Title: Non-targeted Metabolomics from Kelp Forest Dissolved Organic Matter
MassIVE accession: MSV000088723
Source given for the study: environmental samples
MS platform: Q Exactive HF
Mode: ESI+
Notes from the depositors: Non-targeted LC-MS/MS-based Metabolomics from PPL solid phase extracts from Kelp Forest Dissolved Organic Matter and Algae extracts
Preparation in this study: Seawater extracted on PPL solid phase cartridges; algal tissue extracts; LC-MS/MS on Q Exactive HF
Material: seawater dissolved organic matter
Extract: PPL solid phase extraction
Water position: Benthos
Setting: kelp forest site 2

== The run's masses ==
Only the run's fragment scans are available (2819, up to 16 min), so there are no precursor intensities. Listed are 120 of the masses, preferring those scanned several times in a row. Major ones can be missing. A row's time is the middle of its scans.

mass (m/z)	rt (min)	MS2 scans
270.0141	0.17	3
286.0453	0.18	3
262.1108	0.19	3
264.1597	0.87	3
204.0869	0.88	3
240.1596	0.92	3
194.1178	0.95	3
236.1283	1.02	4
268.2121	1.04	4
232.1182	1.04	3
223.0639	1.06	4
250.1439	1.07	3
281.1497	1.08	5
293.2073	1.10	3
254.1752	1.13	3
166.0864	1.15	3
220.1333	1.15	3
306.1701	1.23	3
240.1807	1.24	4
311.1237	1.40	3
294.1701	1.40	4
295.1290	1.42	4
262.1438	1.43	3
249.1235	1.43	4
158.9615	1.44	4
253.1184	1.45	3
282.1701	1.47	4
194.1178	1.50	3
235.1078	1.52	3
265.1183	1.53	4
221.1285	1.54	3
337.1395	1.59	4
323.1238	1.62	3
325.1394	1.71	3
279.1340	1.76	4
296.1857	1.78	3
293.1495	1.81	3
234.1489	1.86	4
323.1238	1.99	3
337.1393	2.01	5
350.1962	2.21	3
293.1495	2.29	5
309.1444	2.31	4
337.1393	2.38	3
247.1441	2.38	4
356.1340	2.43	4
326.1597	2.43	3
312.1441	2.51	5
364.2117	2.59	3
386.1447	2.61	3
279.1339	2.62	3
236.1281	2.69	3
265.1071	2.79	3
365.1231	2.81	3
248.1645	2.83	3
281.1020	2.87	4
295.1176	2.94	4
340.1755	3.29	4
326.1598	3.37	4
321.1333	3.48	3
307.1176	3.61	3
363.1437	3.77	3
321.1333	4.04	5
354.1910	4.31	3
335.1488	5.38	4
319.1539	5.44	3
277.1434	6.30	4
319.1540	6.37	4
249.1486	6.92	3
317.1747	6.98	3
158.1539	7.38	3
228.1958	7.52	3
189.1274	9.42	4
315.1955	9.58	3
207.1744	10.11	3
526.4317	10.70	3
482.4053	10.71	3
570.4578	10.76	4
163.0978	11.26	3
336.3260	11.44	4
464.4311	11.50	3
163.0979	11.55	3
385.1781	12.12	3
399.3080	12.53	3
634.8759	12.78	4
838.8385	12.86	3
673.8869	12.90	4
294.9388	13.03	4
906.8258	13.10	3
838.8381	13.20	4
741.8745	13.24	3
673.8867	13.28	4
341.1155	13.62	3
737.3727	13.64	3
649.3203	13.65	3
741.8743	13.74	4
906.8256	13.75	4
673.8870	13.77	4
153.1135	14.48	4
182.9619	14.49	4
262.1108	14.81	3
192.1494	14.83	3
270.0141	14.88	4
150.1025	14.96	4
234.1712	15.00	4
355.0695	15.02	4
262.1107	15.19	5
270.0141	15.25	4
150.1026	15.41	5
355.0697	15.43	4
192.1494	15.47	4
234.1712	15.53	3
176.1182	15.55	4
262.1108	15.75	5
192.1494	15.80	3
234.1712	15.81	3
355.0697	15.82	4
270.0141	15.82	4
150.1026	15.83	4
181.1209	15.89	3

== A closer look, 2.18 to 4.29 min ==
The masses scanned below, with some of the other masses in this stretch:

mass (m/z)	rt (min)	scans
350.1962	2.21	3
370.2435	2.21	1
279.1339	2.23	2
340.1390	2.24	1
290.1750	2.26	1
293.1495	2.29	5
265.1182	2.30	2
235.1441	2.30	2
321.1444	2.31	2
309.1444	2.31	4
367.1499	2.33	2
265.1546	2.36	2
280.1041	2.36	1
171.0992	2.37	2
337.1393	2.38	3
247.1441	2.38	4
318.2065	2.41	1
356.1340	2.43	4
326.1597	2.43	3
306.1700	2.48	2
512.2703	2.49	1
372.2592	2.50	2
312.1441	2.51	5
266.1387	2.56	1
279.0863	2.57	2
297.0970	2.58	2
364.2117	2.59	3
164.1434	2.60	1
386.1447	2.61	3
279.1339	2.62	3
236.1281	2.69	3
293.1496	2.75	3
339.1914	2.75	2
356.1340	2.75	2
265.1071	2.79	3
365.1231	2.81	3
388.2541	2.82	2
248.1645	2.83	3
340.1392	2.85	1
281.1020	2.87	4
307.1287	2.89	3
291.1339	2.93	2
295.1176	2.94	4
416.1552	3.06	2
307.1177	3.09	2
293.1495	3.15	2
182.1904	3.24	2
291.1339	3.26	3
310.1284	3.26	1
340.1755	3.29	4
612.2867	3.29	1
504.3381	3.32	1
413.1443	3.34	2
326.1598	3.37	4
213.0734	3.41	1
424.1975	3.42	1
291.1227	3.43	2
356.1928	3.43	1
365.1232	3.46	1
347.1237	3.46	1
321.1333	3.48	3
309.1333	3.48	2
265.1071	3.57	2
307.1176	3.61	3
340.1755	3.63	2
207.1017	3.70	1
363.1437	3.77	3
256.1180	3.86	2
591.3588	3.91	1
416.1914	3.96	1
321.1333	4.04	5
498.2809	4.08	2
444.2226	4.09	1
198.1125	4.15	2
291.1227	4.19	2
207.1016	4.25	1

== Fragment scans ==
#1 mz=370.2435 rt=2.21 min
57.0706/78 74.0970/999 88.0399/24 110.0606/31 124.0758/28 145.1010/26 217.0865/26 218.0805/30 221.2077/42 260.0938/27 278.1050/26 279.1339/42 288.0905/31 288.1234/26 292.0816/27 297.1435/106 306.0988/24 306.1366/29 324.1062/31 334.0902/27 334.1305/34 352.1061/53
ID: By mass alone: 74.0970 C4H12N+. Tentative formulas, best first: C16H36NO8+, score 0.26.

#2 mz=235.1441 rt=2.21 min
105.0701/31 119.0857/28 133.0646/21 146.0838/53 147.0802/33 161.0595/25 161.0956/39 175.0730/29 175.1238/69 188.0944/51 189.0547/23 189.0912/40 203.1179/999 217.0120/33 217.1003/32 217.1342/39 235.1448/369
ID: The ion is C13H19N2O2+. (p = 1.00).
Peaks:
  m/z 235.1448 C13H19N2O2+ precursor
  m/z 203.1179 C12H15N2O+ loss of CH4O
  m/z 189.0912 C12H13O2+ loss of CH6N2
  m/z 175.1238 C11H15N2+ loss of C2H4O2

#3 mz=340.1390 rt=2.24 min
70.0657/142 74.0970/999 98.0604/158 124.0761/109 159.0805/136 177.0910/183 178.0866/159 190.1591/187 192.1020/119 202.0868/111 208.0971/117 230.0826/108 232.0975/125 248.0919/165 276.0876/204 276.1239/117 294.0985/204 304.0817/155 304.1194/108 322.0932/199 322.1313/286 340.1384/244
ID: Likely formula C16H21NO7 ([M+H]+, ion C16H22NO7+). (p = 0.84).
Peaks:
  m/z 340.1384 C16H22NO7+ precursor
  m/z 304.1194 C16H18NO5+ loss of 2 H2O
  m/z 294.0985 C14H16NO6+ loss of C2H6O
  m/z 276.1239 C15H18NO4+ loss of CH2O2 + H2O
  m/z 276.0876 C14H14NO5+
  m/z 248.0919 C13H14NO4+ loss of C3H8O3
  m/z 232.0975 C13H14NO3+
  m/z 230.0826 C13H12NO3+
  m/z 208.0971 C11H14NO3+
  m/z 202.0868 C12H12NO2+
  m/z 192.1020 C11H14NO2+
  m/z 190.1591 C13H20N+
  m/z 178.0866 C10H12NO2+
  m/z 177.0910 C11H13O2+
  m/z 159.0805 C11H11O+
  m/z 124.0761 C7H10NO+
  m/z 98.0604 C5H8NO+
  m/z 74.0970 C4H12N+
  m/z 70.0657 C4H8N+

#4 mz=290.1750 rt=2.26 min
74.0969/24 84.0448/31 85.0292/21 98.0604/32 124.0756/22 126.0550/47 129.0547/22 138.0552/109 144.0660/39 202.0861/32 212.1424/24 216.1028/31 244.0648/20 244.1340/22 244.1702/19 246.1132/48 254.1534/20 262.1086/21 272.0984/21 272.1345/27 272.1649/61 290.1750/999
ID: Best ion formula, uncertain: C17H24NO3+. (p = 0.86).
Peaks:
  m/z 290.1750 C17H24NO3+ precursor
  m/z 272.1649 C17H22NO2+ loss of H2O
  m/z 246.1132 C14H16NO3+ loss of C3H8
  m/z 244.1702 C16H22NO+ loss of CH2O2
  m/z 244.1340 C15H18NO2+ loss of C2H6O
  m/z 216.1028 C13H14NO2+ loss of C4H10O
  m/z 202.0861 C12H12NO2+ loss of C5H12O
  m/z 144.0660 C6H10NO3+
  m/z 138.0552 C7H8NO2+
  m/z 129.0547 C6H9O3+
  m/z 126.0550 C6H8NO2+
  m/z 124.0756 C7H10NO+
  m/z 98.0604 C5H8NO+
  m/z 85.0292 C4H5O2+
  m/z 84.0448 C4H6NO+
  m/z 74.0969 C4H12N+

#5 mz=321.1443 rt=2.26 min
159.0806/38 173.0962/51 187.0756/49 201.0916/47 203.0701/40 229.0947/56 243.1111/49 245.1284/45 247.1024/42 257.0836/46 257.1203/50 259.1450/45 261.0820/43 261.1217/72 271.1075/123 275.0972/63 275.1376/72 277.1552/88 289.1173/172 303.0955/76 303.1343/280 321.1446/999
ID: The ion is C16H21N2O5+. (p = 0.97).
Peaks:
  m/z 321.1446 C16H21N2O5+ precursor
  m/z 303.1343 C16H19N2O4+ loss of H2O
  m/z 277.1552 C15H21N2O3+ loss of CO2
  m/z 271.1075 C15H15N2O3+
  m/z 259.1450 C15H19N2O2+ loss of CH2O3
  m/z 245.1284 C14H17N2O2+ loss of C2H4O3
  m/z 243.1111 C11H17NO5+•
  m/z 229.0947 C10H15NO5+•
  m/z 203.0701 C12H11O3+
  m/z 201.0916 C13H13O2+
  m/z 187.0756 C12H11O2+
  m/z 173.0962 C12H13O+
  m/z 159.0806 C11H11O+

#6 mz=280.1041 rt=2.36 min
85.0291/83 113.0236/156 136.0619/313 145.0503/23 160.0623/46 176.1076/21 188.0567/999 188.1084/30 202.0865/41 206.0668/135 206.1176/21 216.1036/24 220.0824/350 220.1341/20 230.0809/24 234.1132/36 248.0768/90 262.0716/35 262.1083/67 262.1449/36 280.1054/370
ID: Likely formula C11H13N5O4 ([M+H]+, ion C11H14N5O4+). (p = 0.96). Likely class: Carboxylic acids and derivatives.
Possible structures for C11H13N5O4 [M+H]+ (probability):
  COC(=O)CC(Nc1ncnc2nc[nH]c12)C(=O)OC (in silico) (0.17)
  other (0.83)
Peaks:
  m/z 280.1054 C11H14N5O4+ precursor
  m/z 188.0567 C8H6N5O+ loss of C3H8O3
  m/z 160.0623 C7H6N5+
  m/z 136.0619 C5H6N5+
  m/z 113.0236 C5H5O3+
  m/z 85.0291 C4H5O2+

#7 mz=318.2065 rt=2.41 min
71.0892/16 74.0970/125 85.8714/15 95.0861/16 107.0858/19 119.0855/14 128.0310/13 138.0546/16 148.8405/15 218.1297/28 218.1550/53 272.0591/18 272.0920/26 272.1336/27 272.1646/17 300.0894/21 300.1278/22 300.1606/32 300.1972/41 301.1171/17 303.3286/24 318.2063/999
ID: The ion is C19H28NO3+. (p = 0.95).
Peaks:
  m/z 318.2063 C19H28NO3+ precursor
  m/z 300.1972 C19H26NO2+ loss of H2O
  m/z 272.1646 C17H22NO2+ loss of C2H6O
  m/z 218.1550 C14H20NO+
  m/z 138.0546 C7H8NO2+
  m/z 119.0855 C9H11+
  m/z 107.0858 C8H11+
  m/z 95.0861 C7H11+
  m/z 74.0970 C4H12N+

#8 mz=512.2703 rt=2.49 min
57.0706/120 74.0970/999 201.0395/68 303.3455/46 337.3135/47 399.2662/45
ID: Tentative formulas, best first: C22H42NO12+, score 0.53. Assuming C22H42NO12+: fragment formulas: 201.0395 C8H9O6+, 57.0706 C4H9+.

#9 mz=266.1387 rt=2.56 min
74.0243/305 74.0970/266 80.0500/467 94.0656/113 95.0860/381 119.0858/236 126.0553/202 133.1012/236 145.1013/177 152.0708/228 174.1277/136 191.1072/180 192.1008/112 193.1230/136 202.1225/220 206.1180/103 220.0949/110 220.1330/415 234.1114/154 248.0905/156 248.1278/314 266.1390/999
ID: The ion is C14H20NO4+. Possibly formed in the source. (p = 0.99).
Peaks:
  m/z 266.1390 C14H20NO4+ precursor
  m/z 220.1330 C13H18NO2+ loss of CH2O2
  m/z 206.1180 C12H16NO2+ loss of C2H4O2
  m/z 202.1225 C13H16NO+ loss of CH2O2 + H2O
  m/z 193.1230 C12H17O2+ loss of C2H3NO2
  m/z 191.1072 C12H15O2+ loss of C2H5NO2
  m/z 174.1277 C12H16N+ loss of C2H4O4
  m/z 152.0708 C8H10NO2+
  m/z 145.1013 C11H13+
  m/z 133.1012 C10H13+
  m/z 126.0553 C6H8NO2+
  m/z 119.0858 C9H11+
  m/z 95.0860 C7H11+
  m/z 94.0656 C6H8N+
  m/z 80.0500 C5H6N+
  m/z 74.0970 C4H12N+
  m/z 74.0243 C2H4NO2+

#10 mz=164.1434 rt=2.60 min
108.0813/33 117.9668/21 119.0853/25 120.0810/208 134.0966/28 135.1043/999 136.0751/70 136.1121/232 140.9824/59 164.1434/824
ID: Likely formula C11H17N ([M+H]+, ion C11H18N+). (p = 0.95). Likely class: Benzene and substituted derivatives.
Possible structures for C11H17N [M+H]+ (probability):
  N,N-diethyl-3-methylaniline, CCN(CC)c1cccc(C)c1 (0.30)
  N,N-diethyl-4-methylaniline, CCN(CC)c1ccc(C)cc1 (0.04)
  other (0.66)
Peaks:
  m/z 164.1434 C11H18N+ precursor
  m/z 136.1121 C9H14N+ loss of C2H4
  m/z 135.1043 C9H13N+•
  m/z 120.0810 C8H10N+ loss of C3H8

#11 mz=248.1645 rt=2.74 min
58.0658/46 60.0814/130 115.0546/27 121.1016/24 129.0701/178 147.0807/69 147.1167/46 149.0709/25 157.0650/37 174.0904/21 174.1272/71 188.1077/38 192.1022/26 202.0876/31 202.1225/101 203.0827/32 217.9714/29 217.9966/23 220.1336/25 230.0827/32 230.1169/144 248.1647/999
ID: The ion is C15H22NO2+. (p = 0.98).
Peaks:
  m/z 248.1647 C15H22NO2+ precursor
  m/z 220.1336 C13H18NO2+ loss of C2H4
  m/z 202.1225 C13H16NO+ loss of C2H6O
  m/z 192.1022 C11H14NO2+ loss of C4H8
  m/z 188.1077 C12H14NO+ loss of C3H8O
  m/z 147.1167 C11H15+
  m/z 147.0807 C10H11O+
  m/z 129.0701 C10H9+
  m/z 121.1016 C9H13+
  m/z 115.0546 C9H7+
  m/z 60.0814 C3H10N+
  m/z 58.0658 C3H8N+

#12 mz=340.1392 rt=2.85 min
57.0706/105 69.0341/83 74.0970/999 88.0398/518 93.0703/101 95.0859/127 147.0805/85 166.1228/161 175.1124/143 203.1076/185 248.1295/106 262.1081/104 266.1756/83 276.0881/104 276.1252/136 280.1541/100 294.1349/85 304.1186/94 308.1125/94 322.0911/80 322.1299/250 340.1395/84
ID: Likely formula C16H21NO7 ([M+H]+, ion C16H22NO7+). (p = 0.91).
Peaks:
  m/z 340.1395 C16H22NO7+ precursor
  m/z 322.1299 C16H20NO6+ loss of H2O
  m/z 304.1186 C16H18NO5+ loss of 2 H2O
  m/z 294.1349 C15H20NO5+ loss of CH2O2
  m/z 276.0881 C14H14NO5+
  m/z 262.1081 C14H16NO4+ loss of C2H6O3
  m/z 248.1295 C14H18NO3+ loss of C2H4O4
  m/z 203.1076 C13H15O2+
  m/z 175.1124 C12H15O+
  m/z 166.1228 C10H16NO+
  m/z 147.0805 C10H11O+
  m/z 95.0859 C7H11+
  m/z 93.0703 C7H9+
  m/z 88.0398 C3H6NO2+
  m/z 74.0970 C4H12N+
  m/z 69.0341 C4H5O+
  m/z 57.0706 C4H9+

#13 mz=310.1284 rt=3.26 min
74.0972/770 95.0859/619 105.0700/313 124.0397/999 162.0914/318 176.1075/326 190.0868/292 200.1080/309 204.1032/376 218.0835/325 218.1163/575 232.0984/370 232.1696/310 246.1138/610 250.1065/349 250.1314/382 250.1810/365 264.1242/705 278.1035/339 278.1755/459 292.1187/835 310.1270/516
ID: Likely formula C15H19NO6 ([M+H]+, ion C15H20NO6+). (p = 0.88).
Peaks:
  m/z 310.1270 C15H20NO6+ precursor
  m/z 292.1187 C15H18NO5+ loss of H2O
  m/z 278.1035 C14H16NO5+ loss of CH4O
  m/z 264.1242 C14H18NO4+ loss of CH2O2
  m/z 246.1138 C14H16NO3+ loss of CH2O2 + H2O
  m/z 232.0984 C13H14NO3+ loss of C2H6O3
  m/z 204.1032 C12H14NO2+
  m/z 200.1080 C13H14NO+
  m/z 190.0868 C11H12NO2+
  m/z 176.1075 C11H14NO+
  m/z 162.0914 C10H12NO+
  m/z 124.0397 C6H6NO2+
  m/z 105.0700 C8H9+
  m/z 95.0859 C7H11+
  m/z 74.0972 C4H12N+

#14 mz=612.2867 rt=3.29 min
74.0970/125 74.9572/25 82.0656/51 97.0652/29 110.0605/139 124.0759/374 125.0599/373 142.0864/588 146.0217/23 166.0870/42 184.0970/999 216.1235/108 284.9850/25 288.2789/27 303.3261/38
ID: Best ion formula, uncertain: C26H46NO15+. A better scan would help confirm this. (p = 0.76).
Peaks:
  m/z 216.1235 C10H18NO4+
  m/z 184.0970 C9H14NO3+
  m/z 166.0870 C9H12NO2+
  m/z 142.0864 C7H12NO2+
  m/z 125.0599 C7H9O2+
  m/z 124.0759 C7H10NO+
  m/z 110.0605 C6H8NO+
  m/z 82.0656 C5H8N+
  m/z 74.0970 C4H12N+

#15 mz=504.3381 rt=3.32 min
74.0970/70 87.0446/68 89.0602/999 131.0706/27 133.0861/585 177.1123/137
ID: [M+NH4]+ of C22H46O11; best candidate, uncertain: CCOCCOCCOCCOCCOCCOCCOCCOCCOCCOCCO. (p = 0.64). Likely class: Organooxygen compounds.
Possible structures for C22H46O11 [M+NH4]+ (probability):
  CCOCCOCCOCCOCCOCCOCCOCCOCCOCCOCCO (0.64)
  OCCOCCOCCOCCOCCCCOCCOCCOCCOCCOCCO (0.03)
  other (0.33)
Peaks:
  m/z 177.1123 C8H17O4+
  m/z 133.0861 C6H13O3+
  m/z 89.0602 C4H9O2+
  m/z 87.0446 C4H7O2+

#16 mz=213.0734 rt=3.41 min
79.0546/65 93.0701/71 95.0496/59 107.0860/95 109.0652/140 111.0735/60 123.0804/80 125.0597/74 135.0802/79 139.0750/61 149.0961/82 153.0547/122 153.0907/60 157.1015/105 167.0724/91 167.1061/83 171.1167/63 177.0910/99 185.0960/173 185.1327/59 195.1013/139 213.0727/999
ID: Best ion formula, uncertain: C8H14NaO5+. This spectrum alone may not be enough to confirm it.

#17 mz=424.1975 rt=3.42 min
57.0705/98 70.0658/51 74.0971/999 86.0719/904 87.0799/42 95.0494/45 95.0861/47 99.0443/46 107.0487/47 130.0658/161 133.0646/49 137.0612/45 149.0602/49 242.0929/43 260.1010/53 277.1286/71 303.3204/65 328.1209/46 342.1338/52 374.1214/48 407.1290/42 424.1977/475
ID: By mass alone: 130.0658 C9H8N+, 86.0719 C3H8N3+, 74.0971 C4H12N+, 70.0658 C4H8N+, 57.0705 C4H9+. Commonly read as 130.0658 (indole methylene), though other structures fit.

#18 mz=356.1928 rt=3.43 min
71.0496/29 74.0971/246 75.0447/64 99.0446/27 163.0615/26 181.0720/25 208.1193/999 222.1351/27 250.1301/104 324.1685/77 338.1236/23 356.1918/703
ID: By mass alone: 75.0447 C3H7O2+, 74.0971 C4H12N+.

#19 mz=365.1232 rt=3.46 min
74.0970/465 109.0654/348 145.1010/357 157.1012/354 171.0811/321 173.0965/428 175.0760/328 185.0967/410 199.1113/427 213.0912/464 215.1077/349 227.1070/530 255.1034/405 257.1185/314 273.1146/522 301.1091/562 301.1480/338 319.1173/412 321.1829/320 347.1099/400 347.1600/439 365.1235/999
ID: The ion is C18H21O8+. (p = 1.00).
Peaks:
  m/z 365.1235 C18H21O8+ precursor
  m/z 257.1185 C16H17O3+
  m/z 227.1070 C15H15O2+
  m/z 215.1077 C14H15O2+
  m/z 213.0912 C14H13O2+
  m/z 185.0967 C13H13O+
  m/z 175.0760 C11H11O2+
  m/z 173.0965 C12H13O+
  m/z 171.0811 C12H11O+
  m/z 157.1012 C12H13+
  m/z 145.1010 C11H13+
  m/z 109.0654 C7H9O+

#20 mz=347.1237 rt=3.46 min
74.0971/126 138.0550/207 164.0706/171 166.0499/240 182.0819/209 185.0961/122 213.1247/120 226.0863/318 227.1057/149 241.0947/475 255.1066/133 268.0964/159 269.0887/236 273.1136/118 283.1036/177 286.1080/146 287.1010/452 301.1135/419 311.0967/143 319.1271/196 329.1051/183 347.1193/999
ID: By mass alone: 166.0499 C8H8NO3+, 138.0550 C7H8NO2+.

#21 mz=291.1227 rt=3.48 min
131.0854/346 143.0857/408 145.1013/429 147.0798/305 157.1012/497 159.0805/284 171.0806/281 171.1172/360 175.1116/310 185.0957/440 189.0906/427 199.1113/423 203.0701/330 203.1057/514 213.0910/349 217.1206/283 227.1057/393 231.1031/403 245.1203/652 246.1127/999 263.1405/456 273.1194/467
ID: Neutral losses: C2H4O2 to 231.1031, C5H8O4 to 159.0805. By mass alone: 171.1172 C13H15+, 171.0806 C12H11O+, 159.0805 C11H11O+, 157.1012 C12H13+, 145.1013 C11H13+, 143.0857 C11H11+, 131.0854 C10H11+.

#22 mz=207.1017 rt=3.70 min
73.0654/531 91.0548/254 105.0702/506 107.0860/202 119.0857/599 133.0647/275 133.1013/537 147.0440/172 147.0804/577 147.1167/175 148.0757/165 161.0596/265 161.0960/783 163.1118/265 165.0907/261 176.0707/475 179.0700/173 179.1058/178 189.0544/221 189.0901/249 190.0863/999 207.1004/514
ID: Neutral losses: CH2O2 to 161.0960, C2H6O to 161.0596, C2H4O2 to 147.0804, C2H2O3 to 133.1013. By mass alone: 163.1118 C11H15O+, 148.0757 C9H10NO+, 147.0804 C10H11O+, 133.1013 C10H13+, 133.0647 C9H9O+, 119.0857 C9H11+, 107.0860 C8H11+, 105.0702 C8H9+, 91.0548 C7H7+, 73.0654 C4H9O+. Commonly read as 91.0548 (benzyl or tropylium), though other structures fit.

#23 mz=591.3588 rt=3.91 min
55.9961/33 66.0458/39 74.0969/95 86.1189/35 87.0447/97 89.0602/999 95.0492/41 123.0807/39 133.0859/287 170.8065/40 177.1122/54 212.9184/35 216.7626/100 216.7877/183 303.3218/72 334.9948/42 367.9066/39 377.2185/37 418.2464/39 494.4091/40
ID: [M+H]+ of C26H54O14; best candidate, uncertain: HO-PEG13-OH, OCCOCCOCCOCCOCCOCCOCCOCCOCCOCCOCCOCCOCCO. This ion alone may not settle the call. (p = 0.57).
Peaks:
  m/z 177.1122 C8H17O4+
  m/z 133.0859 C6H13O3+
  m/z 95.0492 C6H7O+
  m/z 89.0602 C4H9O2+
  m/z 87.0447 C4H7O2+

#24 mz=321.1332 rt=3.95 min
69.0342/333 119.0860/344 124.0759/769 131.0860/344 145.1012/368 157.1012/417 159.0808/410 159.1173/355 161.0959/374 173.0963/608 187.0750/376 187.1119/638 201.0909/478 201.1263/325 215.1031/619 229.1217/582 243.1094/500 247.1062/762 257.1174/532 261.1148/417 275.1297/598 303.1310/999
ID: Neutral losses: CH2O2 to 275.1297, CH2O2 + H2O to 257.1174, C6H10O5 to 159.0808, C6H8O6 to 145.1012. By mass alone: 159.1173 C12H15+, 157.1012 C12H13+, 145.1012 C11H13+, 131.0860 C10H11+, 124.0759 C7H10NO+, 119.0860 C9H11+.

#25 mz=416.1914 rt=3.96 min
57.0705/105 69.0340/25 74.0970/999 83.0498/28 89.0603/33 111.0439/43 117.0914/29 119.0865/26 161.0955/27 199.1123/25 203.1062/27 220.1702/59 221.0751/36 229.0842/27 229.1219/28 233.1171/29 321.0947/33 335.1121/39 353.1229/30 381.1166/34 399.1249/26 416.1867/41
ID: By mass alone: 74.0970 C4H12N+, 57.0705 C4H9+.

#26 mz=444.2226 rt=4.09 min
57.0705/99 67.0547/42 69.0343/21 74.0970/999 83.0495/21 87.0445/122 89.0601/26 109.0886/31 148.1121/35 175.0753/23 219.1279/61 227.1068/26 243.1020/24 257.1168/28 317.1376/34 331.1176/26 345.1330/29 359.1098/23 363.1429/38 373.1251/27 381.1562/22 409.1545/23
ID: By mass alone: 87.0445 C4H7O2+, 74.0970 C4H12N+.

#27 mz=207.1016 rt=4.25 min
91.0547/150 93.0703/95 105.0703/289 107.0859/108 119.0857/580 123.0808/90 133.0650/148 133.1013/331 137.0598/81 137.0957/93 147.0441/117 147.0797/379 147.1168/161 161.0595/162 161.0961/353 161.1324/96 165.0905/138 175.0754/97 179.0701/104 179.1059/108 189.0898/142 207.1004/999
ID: Neutral losses: C2H2O to 165.0905, CH2O2 to 161.0961, C2H6O to 161.0595, C2H2O3 to 133.1013. By mass alone: 147.1168 C11H15+, 133.1013 C10H13+, 123.0808 C8H11O+, 119.0857 C9H11+, 107.0859 C8H11+, 105.0703 C8H9+, 93.0703 C7H9+, 91.0547 C7H7+. Commonly read as 91.0547 (benzyl or tropylium), though other structures fit.

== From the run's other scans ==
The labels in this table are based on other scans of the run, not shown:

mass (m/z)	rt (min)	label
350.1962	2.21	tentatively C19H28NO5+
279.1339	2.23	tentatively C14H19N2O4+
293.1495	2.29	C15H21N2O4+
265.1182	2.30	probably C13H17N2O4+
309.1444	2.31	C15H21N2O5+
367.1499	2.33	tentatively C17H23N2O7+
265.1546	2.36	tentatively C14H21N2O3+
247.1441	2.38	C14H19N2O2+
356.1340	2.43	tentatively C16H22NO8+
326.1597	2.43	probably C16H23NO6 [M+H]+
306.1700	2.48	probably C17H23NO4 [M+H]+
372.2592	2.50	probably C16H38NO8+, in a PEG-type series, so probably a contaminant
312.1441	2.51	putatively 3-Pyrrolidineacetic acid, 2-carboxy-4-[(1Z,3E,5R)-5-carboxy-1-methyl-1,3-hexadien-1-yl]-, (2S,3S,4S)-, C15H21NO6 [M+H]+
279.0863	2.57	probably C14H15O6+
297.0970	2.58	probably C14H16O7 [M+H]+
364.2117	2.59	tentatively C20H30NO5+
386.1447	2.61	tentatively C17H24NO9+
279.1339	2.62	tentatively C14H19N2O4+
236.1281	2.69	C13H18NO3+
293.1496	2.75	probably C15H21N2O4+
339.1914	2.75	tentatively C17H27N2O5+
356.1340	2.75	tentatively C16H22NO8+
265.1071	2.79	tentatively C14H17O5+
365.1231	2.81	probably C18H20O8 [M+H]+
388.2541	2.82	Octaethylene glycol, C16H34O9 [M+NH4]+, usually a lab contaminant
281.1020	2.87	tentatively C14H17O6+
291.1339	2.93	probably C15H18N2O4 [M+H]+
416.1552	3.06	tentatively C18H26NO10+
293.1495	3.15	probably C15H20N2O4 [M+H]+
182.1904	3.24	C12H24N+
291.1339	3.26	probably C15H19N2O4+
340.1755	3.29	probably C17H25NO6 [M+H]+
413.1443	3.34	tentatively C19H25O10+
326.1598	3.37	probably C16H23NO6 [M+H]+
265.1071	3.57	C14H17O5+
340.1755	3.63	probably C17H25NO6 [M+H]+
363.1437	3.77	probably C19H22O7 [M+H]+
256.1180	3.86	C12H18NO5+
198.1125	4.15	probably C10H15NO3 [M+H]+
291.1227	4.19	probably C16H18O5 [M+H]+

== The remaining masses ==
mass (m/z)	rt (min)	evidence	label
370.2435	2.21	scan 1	unassigned
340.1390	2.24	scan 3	probably C16H21NO7 [M+H]+
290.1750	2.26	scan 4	tentatively C17H24NO3+
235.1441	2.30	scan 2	C13H19N2O2+
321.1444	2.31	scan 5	C16H21N2O5+
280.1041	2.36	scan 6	probably C11H13N5O4 [M+H]+
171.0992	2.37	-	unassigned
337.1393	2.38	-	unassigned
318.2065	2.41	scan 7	C19H28NO3+
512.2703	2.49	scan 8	unassigned
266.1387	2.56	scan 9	C14H20NO4+
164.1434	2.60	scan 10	probably C11H17N [M+H]+
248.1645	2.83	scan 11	C15H22NO2+
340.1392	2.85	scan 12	probably C16H21NO7 [M+H]+
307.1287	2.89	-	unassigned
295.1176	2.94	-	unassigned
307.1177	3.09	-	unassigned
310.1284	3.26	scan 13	probably C15H19NO6 [M+H]+
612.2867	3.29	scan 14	tentatively C26H46NO15+
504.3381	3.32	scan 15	tentatively CCOCCOCCOCCOCCOCCOCCOCCOCCOCCOCCO, C22H46O11 [M+NH4]+, usually a lab contaminant
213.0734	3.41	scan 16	tentatively C8H14NaO5+
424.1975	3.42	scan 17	unassigned
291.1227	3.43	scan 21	unassigned
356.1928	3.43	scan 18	unassigned
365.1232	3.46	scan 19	C18H21O8+
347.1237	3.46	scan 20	unassigned
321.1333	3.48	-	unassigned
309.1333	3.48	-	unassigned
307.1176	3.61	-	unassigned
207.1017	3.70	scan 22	unassigned
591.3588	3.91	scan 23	tentatively HO-PEG13-OH, C26H54O14 [M+H]+, usually a lab contaminant
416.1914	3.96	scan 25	unassigned
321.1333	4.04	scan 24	unassigned
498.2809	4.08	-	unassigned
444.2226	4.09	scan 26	unassigned
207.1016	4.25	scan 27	unassigned